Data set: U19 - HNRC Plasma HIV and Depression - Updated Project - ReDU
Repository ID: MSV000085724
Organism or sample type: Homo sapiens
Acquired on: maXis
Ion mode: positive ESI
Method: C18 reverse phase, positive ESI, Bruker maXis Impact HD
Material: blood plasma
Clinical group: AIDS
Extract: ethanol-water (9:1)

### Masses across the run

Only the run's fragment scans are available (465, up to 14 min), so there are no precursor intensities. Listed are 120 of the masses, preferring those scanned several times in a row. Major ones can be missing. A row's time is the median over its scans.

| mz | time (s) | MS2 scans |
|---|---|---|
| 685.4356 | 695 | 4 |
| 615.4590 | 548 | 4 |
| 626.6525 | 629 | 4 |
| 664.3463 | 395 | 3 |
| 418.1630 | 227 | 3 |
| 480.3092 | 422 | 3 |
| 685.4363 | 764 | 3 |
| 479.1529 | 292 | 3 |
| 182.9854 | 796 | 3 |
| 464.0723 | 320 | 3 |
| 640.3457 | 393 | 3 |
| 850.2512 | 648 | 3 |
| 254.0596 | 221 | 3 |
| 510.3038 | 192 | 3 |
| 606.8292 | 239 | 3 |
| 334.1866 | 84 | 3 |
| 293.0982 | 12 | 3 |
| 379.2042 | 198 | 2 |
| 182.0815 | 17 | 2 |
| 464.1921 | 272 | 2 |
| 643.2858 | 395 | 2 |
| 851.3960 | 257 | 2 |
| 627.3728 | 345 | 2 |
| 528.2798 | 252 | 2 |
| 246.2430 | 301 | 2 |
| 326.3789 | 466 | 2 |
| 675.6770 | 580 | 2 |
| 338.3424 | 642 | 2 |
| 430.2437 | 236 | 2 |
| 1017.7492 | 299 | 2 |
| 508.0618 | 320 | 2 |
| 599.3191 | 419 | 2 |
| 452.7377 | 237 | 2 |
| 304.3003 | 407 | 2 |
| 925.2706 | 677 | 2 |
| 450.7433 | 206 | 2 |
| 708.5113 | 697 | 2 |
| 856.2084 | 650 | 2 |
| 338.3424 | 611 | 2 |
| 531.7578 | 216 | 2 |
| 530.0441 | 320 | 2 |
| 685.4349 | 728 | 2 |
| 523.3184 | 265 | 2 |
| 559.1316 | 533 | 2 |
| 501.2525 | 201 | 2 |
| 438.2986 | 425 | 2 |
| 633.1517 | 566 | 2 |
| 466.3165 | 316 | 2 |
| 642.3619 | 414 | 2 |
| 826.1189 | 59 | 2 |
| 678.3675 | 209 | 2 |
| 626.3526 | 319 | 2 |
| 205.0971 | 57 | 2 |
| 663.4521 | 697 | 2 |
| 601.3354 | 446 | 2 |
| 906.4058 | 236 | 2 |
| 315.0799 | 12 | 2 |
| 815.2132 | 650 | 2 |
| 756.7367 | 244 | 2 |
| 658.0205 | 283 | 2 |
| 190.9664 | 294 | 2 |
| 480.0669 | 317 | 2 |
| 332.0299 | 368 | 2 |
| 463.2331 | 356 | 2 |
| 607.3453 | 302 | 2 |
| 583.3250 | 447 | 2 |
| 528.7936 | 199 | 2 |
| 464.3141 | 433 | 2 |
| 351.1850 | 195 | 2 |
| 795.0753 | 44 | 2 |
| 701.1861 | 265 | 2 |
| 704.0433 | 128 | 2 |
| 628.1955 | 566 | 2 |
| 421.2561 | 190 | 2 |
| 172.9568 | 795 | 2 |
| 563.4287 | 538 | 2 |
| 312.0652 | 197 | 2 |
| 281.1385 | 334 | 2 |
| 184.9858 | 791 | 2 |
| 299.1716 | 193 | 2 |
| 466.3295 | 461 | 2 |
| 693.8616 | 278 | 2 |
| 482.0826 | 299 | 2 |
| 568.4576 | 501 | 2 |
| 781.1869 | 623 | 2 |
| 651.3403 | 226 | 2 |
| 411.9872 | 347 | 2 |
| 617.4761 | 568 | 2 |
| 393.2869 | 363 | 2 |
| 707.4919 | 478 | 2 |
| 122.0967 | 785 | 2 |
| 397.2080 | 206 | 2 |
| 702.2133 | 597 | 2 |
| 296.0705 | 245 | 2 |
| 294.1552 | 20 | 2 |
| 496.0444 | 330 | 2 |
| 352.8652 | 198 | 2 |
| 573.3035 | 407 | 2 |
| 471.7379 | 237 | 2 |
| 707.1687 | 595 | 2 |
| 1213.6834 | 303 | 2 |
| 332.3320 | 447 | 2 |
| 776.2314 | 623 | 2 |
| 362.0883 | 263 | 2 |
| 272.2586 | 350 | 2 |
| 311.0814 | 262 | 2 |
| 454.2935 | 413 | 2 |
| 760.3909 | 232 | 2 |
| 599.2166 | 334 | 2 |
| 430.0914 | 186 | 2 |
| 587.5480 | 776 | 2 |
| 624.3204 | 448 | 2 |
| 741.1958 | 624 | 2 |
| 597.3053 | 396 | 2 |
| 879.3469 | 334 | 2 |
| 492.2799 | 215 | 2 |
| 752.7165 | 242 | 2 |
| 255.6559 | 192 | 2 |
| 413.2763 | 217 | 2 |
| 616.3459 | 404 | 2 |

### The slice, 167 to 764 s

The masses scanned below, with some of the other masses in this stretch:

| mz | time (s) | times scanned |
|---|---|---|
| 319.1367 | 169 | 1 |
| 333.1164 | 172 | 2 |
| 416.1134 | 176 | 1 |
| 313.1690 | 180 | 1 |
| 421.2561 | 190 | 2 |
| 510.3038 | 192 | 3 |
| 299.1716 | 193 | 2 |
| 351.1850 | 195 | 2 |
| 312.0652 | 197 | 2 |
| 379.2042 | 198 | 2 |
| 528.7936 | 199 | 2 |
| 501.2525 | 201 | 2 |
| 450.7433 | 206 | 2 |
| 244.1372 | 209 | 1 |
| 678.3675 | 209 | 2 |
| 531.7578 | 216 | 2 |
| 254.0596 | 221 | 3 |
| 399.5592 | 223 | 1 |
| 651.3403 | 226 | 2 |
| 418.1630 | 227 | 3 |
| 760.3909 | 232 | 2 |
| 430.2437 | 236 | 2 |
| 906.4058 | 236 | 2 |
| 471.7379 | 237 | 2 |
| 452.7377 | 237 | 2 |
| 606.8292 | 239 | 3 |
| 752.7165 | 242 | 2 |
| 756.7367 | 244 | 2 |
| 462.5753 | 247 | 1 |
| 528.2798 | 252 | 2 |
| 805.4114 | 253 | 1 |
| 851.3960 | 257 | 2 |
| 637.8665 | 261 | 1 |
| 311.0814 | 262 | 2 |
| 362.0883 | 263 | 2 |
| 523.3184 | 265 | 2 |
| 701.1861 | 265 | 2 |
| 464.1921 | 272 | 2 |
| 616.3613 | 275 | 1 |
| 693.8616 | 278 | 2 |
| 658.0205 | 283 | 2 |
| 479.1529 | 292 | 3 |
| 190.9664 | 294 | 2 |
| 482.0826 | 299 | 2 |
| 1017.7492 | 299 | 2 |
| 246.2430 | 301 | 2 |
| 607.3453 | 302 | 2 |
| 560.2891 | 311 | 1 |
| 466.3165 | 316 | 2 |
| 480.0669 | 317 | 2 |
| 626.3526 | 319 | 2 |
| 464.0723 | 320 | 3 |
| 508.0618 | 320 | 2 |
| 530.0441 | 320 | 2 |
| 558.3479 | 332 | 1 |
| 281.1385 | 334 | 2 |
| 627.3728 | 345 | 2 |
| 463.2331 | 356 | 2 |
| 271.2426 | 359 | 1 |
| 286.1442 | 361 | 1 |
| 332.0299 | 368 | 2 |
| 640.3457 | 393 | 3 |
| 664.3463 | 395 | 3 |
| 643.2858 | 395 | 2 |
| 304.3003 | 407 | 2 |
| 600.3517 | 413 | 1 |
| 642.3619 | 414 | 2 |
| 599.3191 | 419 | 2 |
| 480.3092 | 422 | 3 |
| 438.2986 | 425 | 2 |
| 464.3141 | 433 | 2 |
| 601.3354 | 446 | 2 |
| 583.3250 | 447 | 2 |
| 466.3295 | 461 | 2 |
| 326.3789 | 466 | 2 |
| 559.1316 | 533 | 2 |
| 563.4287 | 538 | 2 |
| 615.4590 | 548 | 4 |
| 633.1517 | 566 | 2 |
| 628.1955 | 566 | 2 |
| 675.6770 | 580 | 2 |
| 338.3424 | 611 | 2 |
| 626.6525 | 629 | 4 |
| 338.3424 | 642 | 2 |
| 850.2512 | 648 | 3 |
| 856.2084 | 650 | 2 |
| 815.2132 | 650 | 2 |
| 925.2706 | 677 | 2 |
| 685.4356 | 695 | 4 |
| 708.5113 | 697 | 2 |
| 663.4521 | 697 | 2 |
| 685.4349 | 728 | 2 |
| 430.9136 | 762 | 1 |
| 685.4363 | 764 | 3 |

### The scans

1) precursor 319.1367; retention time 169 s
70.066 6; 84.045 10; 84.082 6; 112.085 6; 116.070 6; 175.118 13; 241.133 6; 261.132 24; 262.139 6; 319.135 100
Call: Small ions: 84.082 C5H10N+, 84.045 C4H6NO+, 70.066 C4H8N+. Often a marker: 84.082 (lysine or pipecolate immonium), 84.045 (glutamate or glutamine fragment), 70.066 (proline immonium); isomers are possible.

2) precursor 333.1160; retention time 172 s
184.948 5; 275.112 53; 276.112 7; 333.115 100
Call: Best ion formula, uncertain: C12H22NaO9+. Estimated probability 0.72.
Assigned peaks:
  m/z 333.115 precursor
  m/z 275.112 C10H20NaO7+

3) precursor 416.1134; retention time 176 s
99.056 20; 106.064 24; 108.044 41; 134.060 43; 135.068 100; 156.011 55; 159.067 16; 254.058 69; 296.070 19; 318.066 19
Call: Tentatively Cc1cc(NS(=O)(=O)c2ccc(NC3OC(CO)C(O)C(O)C3O)cc2)no1 (C16H21N3O8S, [M+H]+). Estimated probability 0.61.
Assigned peaks:
  m/z 296.070 C12H14N3O4S+
  m/z 254.058 C15H10O4+•
  m/z 159.067 C10H9NO+•
  m/z 156.011 C6H6NO2S+
  m/z 135.068 C8H9NO+•
  m/z 134.060 C8H8NO+
  m/z 108.044 C6H6NO+
  m/z 99.056 C4H7N2O+
Ranked candidates for C16H21N3O8S [M+H]+:
  Cc1cc(NS(=O)(=O)c2ccc(NC3OC(CO)C(O)C(O)C3O)cc2)no1 (61%)
  none of these (39%)

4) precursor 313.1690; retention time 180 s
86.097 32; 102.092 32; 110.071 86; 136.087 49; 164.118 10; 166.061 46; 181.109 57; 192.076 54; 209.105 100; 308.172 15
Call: Small ions: 166.061 C7H8N3O2+, 136.087 C7H10N3+, 110.071 C5H8N3+, 86.097 C5H12N+. Often a marker: 110.071 (histidine immonium), 86.097 (leucine or isoleucine immonium); isomers are possible.

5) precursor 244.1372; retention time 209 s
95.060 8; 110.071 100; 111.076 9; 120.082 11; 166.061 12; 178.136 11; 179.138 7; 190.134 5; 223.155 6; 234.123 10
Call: Unassigned.

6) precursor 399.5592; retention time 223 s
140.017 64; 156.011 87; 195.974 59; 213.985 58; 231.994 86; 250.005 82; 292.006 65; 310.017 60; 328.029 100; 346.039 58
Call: Unknown.

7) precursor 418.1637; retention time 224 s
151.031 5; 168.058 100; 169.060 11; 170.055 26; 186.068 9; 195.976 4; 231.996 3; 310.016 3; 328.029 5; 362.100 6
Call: Likely CC(NC(C)(C)C)C(OC1OC(C(=O)O)C(O)C(O)C1O)c1cccc(Cl)c1 or a close isomer (C19H28ClNO7, [M+H]+). Estimated probability 0.73. Class: Organooxygen compounds.
Assigned peaks:
  m/z 362.100 C15H21ClNO7+
  m/z 186.068 C9H13ClNO+
  m/z 168.058 C9H11ClN+
  m/z 151.031 C9H8Cl+

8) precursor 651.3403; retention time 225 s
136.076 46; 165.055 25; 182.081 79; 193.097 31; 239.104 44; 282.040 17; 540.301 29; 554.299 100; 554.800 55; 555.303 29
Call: Small ions: 136.076 C8H10NO+. Often a marker: 136.076 (tyrosine immonium); isomers are possible.

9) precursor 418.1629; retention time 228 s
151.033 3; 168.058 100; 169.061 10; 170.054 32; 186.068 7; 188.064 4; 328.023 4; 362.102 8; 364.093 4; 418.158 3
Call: Likely CC(NC(C)(C)C)C(OC1OC(C(=O)O)C(O)C(O)C1O)c1cccc(Cl)c1 or a close isomer (C19H28ClNO7, [M+H]+). Estimated probability 0.74. Class: Organooxygen compounds.
Assigned peaks:
  m/z 418.158 precursor
  m/z 362.102 C15H21ClNO7+
  m/z 186.068 C9H13ClNO+
  m/z 168.058 C9H11ClN+

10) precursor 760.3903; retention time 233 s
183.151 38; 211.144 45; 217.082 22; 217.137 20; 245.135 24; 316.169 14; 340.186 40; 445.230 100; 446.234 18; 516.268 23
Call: Likely formula C33H57N7O11S ([M+H]+, ion C33H58N7O11S+). Estimated probability 0.74. Class: Polypeptides.
Assigned peaks:
  m/z 516.268 C22H38N5O9+
  m/z 445.230 C19H33N4O8+
  m/z 217.137 C10H21N2OS+
  m/z 217.082 C8H13N2O5+
  m/z 211.144 C11H19N2O2+

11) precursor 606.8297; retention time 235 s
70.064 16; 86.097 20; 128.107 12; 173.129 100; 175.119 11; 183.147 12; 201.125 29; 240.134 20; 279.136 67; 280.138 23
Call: Small ions: 173.129 C8H17N2O2+, 128.107 C7H14NO+, 86.097 C5H12N+. Often a marker: 86.097 (leucine or isoleucine immonium); isomers are possible.

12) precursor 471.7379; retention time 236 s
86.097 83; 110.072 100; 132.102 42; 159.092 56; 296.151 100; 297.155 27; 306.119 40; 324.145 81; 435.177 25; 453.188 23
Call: Small ions: 159.092 C10H11N2+, 132.102 C6H14NO2+, 110.072 C5H8N3+, 86.097 C5H12N+. Often a marker: 159.092 (tryptophan immonium), 110.072 (histidine immonium), 86.097 (leucine or isoleucine immonium); isomers are possible.

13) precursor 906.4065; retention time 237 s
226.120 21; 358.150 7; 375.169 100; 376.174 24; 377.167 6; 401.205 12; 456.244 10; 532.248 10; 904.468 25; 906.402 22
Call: Tentatively CSCCC(NC(=O)C(CCC(N)=O)NC(=O)C1CCCN1C(=O)C(CCSC)NC(=O)C(CC(=O)O)NC(=O)C(NC(=O)C(CC(C)C)NC(=O)C(C)N)C(C)O)C(=O)O or a related isomer (C37H63N9O13S2, [M+H]+). Estimated probability 0.52.
Ranked candidates for C37H63N9O13S2 [M+H]+:
  CSCCC(NC(=O)C(CCC(N)=O)NC(=O)C1CCCN1C(=O)C(CCSC)NC(=O)C(CC(=O)O)NC(=O)C(NC(=O)C(CC(C)C)NC(=O)C(C)N)C(C)O)C(=O)O (40%)
  CSCCC(NC(=O)C(CCC(N)=O)NC(=O)C1CCCN1C(=O)C(CCSC)NC(=O)C(CC(=O)O)NC(=O)C(NC(=O)C(C)NC(=O)C(N)CC(C)C)C(C)O)C(=O)O (in silico) (3%)
  none of these (57%)

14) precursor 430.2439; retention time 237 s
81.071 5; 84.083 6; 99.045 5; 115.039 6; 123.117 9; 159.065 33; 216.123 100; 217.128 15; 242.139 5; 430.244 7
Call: Likely COC(=O)CCC(=O)OCCN1C(C)(C)CC(OC(=O)CCC(=O)OC)CC1(C)C (C21H35NO8, [M+H]+). Estimated probability 0.78. Class: Carboxylic acids and derivatives.
Assigned peaks:
  m/z 430.244 precursor
  m/z 242.139 C12H20NO4+
  m/z 216.123 C10H18NO4+
  m/z 159.065 C7H11O4+ (*CCOC(=O)CCC(=O)OC)
  m/z 123.117 C9H15+
  m/z 115.039 C5H7O3+ (*C(=O)CCC(=O)OC)
Ranked candidates for C21H35NO8 [M+H]+:
  COC(=O)CCC(=O)OCCN1C(C)(C)CC(OC(=O)CCC(=O)OC)CC1(C)C (78%)
  none of these (22%)

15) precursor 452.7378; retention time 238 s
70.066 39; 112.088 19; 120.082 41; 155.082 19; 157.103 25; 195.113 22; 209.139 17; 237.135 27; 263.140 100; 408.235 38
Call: Small ions: 155.082 C7H11N2O2+, 120.082 C8H10N+, 70.066 C4H8N+. Often a marker: 120.082 (phenylalanine immonium), 70.066 (proline immonium); isomers are possible.

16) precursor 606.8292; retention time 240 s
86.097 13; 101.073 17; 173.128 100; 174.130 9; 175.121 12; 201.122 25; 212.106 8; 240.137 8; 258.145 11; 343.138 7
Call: Small ions: 86.097 C5H12N+.

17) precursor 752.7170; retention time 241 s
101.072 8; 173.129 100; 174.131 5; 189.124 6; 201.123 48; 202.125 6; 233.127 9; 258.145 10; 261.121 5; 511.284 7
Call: Small ions: 173.129 C8H17N2O2+, 101.072 C4H9N2O+.

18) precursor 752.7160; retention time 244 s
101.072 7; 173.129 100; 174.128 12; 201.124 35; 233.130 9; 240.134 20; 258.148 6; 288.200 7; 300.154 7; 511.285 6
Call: Small ions: 174.128 C12H16N+.

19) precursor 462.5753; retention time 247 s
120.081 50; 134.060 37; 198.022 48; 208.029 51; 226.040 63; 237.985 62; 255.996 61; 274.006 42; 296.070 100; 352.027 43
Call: Small ions: 120.081 C8H10N+. Often a marker: 120.081 (phenylalanine immonium); isomers are possible.

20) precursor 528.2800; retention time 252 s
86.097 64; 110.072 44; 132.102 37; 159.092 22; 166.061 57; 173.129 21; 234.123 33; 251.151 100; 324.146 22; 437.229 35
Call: Small ions: 173.129 C8H17N2O2+, 159.092 C10H11N2+, 132.102 C6H14NO2+, 110.072 C5H8N3+, 86.097 C5H12N+. Often a marker: 159.092 (tryptophan immonium), 110.072 (histidine immonium), 86.097 (leucine or isoleucine immonium); isomers are possible.

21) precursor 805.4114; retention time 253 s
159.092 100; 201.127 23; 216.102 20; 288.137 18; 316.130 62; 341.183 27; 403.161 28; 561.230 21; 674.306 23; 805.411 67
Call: Tentatively CC(C)CC(NC(=O)C(C)NC(=O)C(CO)NC(=O)C(CC(C)C)NC(=O)C(Cc1c[nH]c2ccccc12)NC(=O)C(CCC(=O)O)NC(=O)C(N)CO)C(=O)O or a related isomer (C37H56N8O12, [M+H]+). Estimated probability 0.52. Class: Polypeptides.
Assigned peaks:
  m/z 805.411 precursor
  m/z 674.306 C32H44N5O11+
  m/z 561.230 C25H33N6O9+
  m/z 216.102 C13H14NO2+
  m/z 201.127 C12H15N3+•
  m/z 159.092 C10H11N2+

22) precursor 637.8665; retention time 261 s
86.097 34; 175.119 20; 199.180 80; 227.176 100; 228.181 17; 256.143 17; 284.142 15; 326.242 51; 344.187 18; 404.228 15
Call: Small ions: 86.097 C5H12N+. Often a marker: 86.097 (leucine or isoleucine immonium); isomers are possible.

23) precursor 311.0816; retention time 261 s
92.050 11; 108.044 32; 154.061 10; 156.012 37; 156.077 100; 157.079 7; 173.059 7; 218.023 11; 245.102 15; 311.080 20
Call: Likely Sulfadimethoxine, COc1cc(NS(=O)(=O)c2ccc(N)cc2)nc(OC)n1 (C12H14N4O4S, [M+H]+). Estimated probability 0.79.
Assigned peaks:
  m/z 311.080 precursor
  m/z 218.023 C6H8N3O4S+ (*S(=O)(=O)Nc1cc(OC)nc(OC)n1)
  m/z 156.077 C6H10N3O2+ (*Nc1cc(OC)nc(OC)n1)
  m/z 156.012 C6H6NO2S+ (*S(=O)(=O)c1ccc(N)cc1)
  m/z 154.061 C6H8N3O2+ (*Nc1cc(OC)nc(OC)n1)
  m/z 108.044 C6H6NO+
  m/z 92.050 C6H6N+ (*c1ccc(N)cc1)
Ranked candidates for C12H14N4O4S [M+H]+:
  Sulfadimethoxine, COc1cc(NS(=O)(=O)c2ccc(N)cc2)nc(OC)n1 (79%)
  sulphamoprine, COc1cc(OC)nc(NS(=O)(=O)c2ccc(N)cc2)n1 (9%)
  Sulfadoxine, COc1ncnc(NS(=O)(=O)c2ccc(N)cc2)c1OC (5%)
  none of these (7%)

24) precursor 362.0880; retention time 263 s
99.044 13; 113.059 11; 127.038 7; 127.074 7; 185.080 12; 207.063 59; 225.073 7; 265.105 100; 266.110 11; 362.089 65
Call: Neutral formula C12H21NO8S ([M+Na]+); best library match topiramate, SMILES O=S(N)(=O)OCC12OCC3OC(C)(C)OC3C1OC(C)(C)O2. A positional isomer or stereoisomer could give the same spectrum.
Assigned peaks:
  m/z 362.089 precursor
  m/z 265.105 C12H18NaO5+
  m/z 225.073 C9H14NaO5+
  m/z 207.063 C9H12NaO4+
  m/z 185.080 C9H13O4+
  m/z 127.074 C5H12NaO2+
  m/z 127.038 C6H7O3+
  m/z 113.059 C6H9O2+
  m/z 99.044 C5H7O2+

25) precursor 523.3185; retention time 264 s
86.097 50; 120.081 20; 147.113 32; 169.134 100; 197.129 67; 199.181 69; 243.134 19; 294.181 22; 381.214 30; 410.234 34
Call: Small ions: 169.134 C9H17N2O+, 147.113 C6H15N2O2+, 120.081 C8H10N+, 86.097 C5H12N+. Often a marker: 120.081 (phenylalanine immonium), 86.097 (leucine or isoleucine immonium); isomers are possible.

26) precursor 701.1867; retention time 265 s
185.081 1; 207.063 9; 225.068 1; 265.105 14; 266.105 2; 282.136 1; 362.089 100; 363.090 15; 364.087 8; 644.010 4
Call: Comes out with scan 24, and together they fit one molecule, C12H21NO8S, as [M+Na]+ there and [2M+Na]+ here. Likely topiramate, CC1(C)OC2COC3(COS(N)(=O)=O)OC(C)(C)OC3C2O1 or a close isomer (C12H21NO8S, [2M+Na]+). Estimated probability 0.87. Class: Dioxolopyrans. This ion alone may not settle the call.

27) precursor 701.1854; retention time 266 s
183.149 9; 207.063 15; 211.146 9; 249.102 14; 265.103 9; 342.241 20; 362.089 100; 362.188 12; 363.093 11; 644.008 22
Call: Comes out with scan 24, and the two masses fit one molecule, C12H21NO8S, as [M+Na]+ there and [2M+Na]+ here. Likely topiramate, CC1(C)OC2COC3(COS(N)(=O)=O)OC(C)(C)OC3C2O1 or a close isomer (C12H21NO8S, [2M+Na]+). This ion alone may not settle the call. Estimated probability 0.75.
Assigned peaks:
  m/z 342.241 C20H33NNaO2+
  m/z 183.149 C10H19N2O+

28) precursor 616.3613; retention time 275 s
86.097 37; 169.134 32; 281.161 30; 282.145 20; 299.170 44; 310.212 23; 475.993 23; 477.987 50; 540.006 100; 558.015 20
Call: Small ions: 169.134 C9H17N2O+, 86.097 C5H12N+. Often a marker: 86.097 (leucine or isoleucine immonium); isomers are possible.

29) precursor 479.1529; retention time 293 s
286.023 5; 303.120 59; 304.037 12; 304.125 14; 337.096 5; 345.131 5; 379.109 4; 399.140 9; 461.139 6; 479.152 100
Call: Best ion formula, uncertain: C21H28NaO11+. A better scan would help confirm this. Estimated probability 0.83.
Assigned peaks:
  m/z 479.152 precursor
  m/z 345.131 C17H22NaO6+
  m/z 303.120 C15H20NaO5+

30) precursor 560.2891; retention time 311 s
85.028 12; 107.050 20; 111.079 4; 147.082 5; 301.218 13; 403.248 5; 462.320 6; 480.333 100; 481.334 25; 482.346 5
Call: Mass differences fit SO3 to 480.333. Small ions: 107.050 C7H7O+.

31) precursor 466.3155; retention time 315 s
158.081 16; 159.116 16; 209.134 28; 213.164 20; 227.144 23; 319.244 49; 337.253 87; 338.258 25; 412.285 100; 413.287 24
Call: Tentatively glycocholic acid, CC(CCC(=O)NCC(=O)O)C1CCC2C3C(O)CC4CC(O)CCC4(C)C3CC(O)C12C (C26H43NO6, [M+H]+). Estimated probability 0.68. Class: Steroids and steroid derivatives.
Assigned peaks:
  m/z 412.285 C26H38NO3+
  m/z 337.253 C24H33O+
  m/z 227.144 C16H19O+
  m/z 213.164 C16H21+
  m/z 159.116 C12H15+
  m/z 158.081 C7H12NO3+
Ranked candidates for C26H43NO6 [M+H]+:
  glycocholic acid, CC(CCC(=O)NCC(=O)O)C1CCC2C3C(O)CC4CC(O)CCC4(C)C3CC(O)C12C (68%)
  CC(CCC(=O)NCC(=O)O)C1CCC2C3(O)CCC4CC(O)CCC4(C)C3CC(O)C12C (6%)
  none of these (26%)

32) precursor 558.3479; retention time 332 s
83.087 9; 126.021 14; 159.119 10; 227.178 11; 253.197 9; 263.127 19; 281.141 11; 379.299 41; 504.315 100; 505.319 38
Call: Tentatively CC(CCCC(C)C1CCC2C3C(O)CC4CC(O)CCC4(C)C3CC(O)C12C)C(=O)NCCS(=O)(=O)O or a related isomer (C29H51NO7S, [M+H]+). Estimated probability 0.52. Class: Steroids and steroid derivatives.
Assigned peaks:
  m/z 504.315 C29H46NO4S+
  m/z 281.141 C18H19NO2+•
  m/z 83.087 C6H11+
Ranked candidates for C29H51NO7S [M+H]+:
  CC(CCCC(C)C1CCC2C3C(O)CC4CC(O)CCC4(C)C3CC(O)C12C)C(=O)NCCS(=O)(=O)O (44%)
  none of these (56%)

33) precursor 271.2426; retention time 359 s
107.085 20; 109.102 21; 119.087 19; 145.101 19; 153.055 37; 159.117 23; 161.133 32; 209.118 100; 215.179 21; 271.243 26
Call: Composition C20H31+; not identified further. Estimated probability 0.96.
Assigned peaks:
  m/z 271.243 precursor
  m/z 215.179 C16H23+
  m/z 161.133 C12H17+
  m/z 159.117 C12H15+
  m/z 145.101 C11H13+
  m/z 107.085 C8H11+

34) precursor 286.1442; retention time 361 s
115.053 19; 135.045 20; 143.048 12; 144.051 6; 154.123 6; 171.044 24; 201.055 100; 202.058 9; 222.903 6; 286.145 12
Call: Best ion formula, uncertain: C17H20NO3+. This spectrum alone may not be enough to confirm it. Estimated probability 0.75.
Assigned peaks:
  m/z 286.145 precursor
  m/z 201.055 C12H9O3+
  m/z 171.044 C11H7O2+
  m/z 154.123 C9H16NO+
  m/z 135.045 C8H7O2+

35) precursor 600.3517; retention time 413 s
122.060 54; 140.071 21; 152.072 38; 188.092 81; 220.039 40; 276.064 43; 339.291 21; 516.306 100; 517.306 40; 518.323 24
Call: Small ions: 140.071 C7H10NO2+, 122.060 C7H8NO+.

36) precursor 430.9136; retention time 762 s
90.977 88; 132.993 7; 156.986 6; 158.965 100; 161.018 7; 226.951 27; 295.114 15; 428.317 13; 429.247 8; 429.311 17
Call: Reads as salt cluster ion. Estimated probability 0.84.

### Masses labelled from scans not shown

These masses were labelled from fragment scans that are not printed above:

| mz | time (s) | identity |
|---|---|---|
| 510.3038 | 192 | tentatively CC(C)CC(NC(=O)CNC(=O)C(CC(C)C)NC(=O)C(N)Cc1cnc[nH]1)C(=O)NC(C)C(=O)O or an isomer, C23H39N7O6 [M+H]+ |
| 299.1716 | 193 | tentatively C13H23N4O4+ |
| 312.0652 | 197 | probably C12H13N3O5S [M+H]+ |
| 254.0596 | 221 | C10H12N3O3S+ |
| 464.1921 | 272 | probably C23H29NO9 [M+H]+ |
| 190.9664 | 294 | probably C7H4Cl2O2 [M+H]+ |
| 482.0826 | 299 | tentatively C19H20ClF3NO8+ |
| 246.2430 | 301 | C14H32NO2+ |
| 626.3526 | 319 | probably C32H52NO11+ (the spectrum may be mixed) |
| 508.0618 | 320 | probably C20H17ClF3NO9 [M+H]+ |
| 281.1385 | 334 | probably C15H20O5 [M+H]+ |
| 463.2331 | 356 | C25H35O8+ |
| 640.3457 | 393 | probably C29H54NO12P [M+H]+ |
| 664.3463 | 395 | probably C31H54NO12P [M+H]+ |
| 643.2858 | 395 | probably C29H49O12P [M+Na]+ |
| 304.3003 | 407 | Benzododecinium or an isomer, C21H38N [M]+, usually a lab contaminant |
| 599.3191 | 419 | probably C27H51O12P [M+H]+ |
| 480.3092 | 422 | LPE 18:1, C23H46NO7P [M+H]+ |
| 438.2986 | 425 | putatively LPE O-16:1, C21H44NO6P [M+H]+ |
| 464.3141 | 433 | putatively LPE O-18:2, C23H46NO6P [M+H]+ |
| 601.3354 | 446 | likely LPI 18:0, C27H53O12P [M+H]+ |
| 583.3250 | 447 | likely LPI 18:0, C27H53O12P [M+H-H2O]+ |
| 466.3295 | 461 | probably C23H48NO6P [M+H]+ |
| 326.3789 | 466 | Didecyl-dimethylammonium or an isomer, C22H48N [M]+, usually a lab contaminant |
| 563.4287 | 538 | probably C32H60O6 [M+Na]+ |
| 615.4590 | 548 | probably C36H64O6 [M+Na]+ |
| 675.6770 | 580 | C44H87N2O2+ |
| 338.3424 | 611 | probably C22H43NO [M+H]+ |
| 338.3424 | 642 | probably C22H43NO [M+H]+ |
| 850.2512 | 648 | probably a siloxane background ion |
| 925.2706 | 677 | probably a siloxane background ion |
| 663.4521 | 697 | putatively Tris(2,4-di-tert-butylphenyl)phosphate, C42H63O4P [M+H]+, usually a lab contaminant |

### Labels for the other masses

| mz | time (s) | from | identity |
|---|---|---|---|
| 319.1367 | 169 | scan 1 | no label |
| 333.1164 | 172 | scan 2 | tentatively C12H22NaO9+ |
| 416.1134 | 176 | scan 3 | tentatively Cc1cc(NS(=O)(=O)c2ccc(NC3OC(CO)C(O)C(O)C3O)cc2)no1, C16H21N3O8S [M+H]+ |
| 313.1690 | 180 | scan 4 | no label |
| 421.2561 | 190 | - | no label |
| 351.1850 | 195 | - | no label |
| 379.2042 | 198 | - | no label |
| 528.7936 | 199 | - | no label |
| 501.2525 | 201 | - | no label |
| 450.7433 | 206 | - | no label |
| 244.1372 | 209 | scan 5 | no label |
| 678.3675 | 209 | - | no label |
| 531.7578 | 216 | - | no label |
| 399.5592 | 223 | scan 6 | no label |
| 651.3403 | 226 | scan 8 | no label |
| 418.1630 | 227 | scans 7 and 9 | likely CC(NC(C)(C)C)C(OC1OC(C(=O)O)C(O)C(O)C1O)c1cccc(Cl)c1 or an isomer, C19H28ClNO7 [M+H]+ |
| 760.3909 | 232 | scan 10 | probably C33H57N7O11S [M+H]+ |
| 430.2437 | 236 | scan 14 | likely COC(=O)CCC(=O)OCCN1C(C)(C)CC(OC(=O)CCC(=O)OC)CC1(C)C, C21H35NO8 [M+H]+, usually a lab contaminant |
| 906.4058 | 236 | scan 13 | tentatively CSCCC(NC(=O)C(CCC(N)=O)NC(=O)C1CCCN1C(=O)C(CCSC)NC(=O)C(CC(=O)O)NC(=O)C(NC(=O)C(CC(C)C)NC(=O)C(C)N)C(C)O)C(=O)O or an isomer, C37H63N9O13S2 [M+H]+ |
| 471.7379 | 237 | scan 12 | no label |
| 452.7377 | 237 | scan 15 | no label |
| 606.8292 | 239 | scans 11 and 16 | no label |
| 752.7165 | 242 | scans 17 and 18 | no label |
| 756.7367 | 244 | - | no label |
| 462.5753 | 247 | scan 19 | no label |
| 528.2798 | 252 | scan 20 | no label |
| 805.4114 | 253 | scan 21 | tentatively CC(C)CC(NC(=O)C(C)NC(=O)C(CO)NC(=O)C(CC(C)C)NC(=O)C(Cc1c[nH]c2ccccc12)NC(=O)C(CCC(=O)O)NC(=O)C(N)CO)C(=O)O or an isomer, C37H56N8O12 [M+H]+ |
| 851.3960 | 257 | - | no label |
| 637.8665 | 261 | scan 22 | no label |
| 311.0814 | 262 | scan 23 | likely Sulfadimethoxine, C12H14N4O4S [M+H]+, often an added standard |
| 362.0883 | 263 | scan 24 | putatively topiramate or an isomer, C12H21NO8S [M+Na]+ |
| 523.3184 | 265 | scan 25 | no label |
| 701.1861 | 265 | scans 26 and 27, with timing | probably [2M+Na]+ of the molecule that gives 362.0883 (putatively topiramate or an isomer) |
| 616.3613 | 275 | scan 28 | no label |
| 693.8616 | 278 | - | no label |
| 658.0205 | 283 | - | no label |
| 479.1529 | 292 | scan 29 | tentatively C21H28NaO11+ |
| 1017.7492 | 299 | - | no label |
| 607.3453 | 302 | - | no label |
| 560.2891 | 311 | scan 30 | no label |
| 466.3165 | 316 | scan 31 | tentatively glycocholic acid, C26H43NO6 [M+H]+ |
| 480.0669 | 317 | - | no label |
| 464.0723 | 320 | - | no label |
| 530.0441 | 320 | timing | probably [M+Na]+ of the molecule that gives 508.0618 (C20H17ClF3NO9) |
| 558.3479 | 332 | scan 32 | tentatively CC(CCCC(C)C1CCC2C3C(O)CC4CC(O)CCC4(C)C3CC(O)C12C)C(=O)NCCS(=O)(=O)O or an isomer, C29H51NO7S [M+H]+ |
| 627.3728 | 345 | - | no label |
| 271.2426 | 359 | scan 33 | C20H31+ |
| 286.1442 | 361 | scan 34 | tentatively C17H20NO3+ |
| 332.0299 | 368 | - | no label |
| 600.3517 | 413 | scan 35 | no label |
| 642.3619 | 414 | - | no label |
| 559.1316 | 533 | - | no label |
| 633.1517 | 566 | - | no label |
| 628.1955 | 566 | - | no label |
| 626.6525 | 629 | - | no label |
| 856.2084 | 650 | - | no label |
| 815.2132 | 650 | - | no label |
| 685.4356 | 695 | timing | probably [M+Na]+ of the molecule that gives 663.4521 (putatively Tris(2,4-di-tert-butylphenyl)phosphate), usually a lab contaminant |
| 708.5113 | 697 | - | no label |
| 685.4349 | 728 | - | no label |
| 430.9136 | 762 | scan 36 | probably a salt cluster ion |
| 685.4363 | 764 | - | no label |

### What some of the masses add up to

- At 263 s, 2 masses probably come from one molecule, putatively topiramate or an isomer (C12H21NO8S): 362.0883 [M+Na]+ and 701.1861 [2M+Na]+.
- At 320 s, 2 masses probably come from one molecule, C20H17ClF3NO9: 508.0618 [M+H]+ and 530.0441 [M+Na]+.
- At 697 s, 2 masses probably come from one molecule, putatively Tris(2,4-di-tert-butylphenyl)phosphate (C42H63O4P), usually a lab contaminant: 663.4521 [M+H]+ and 685.4356 [M+Na]+.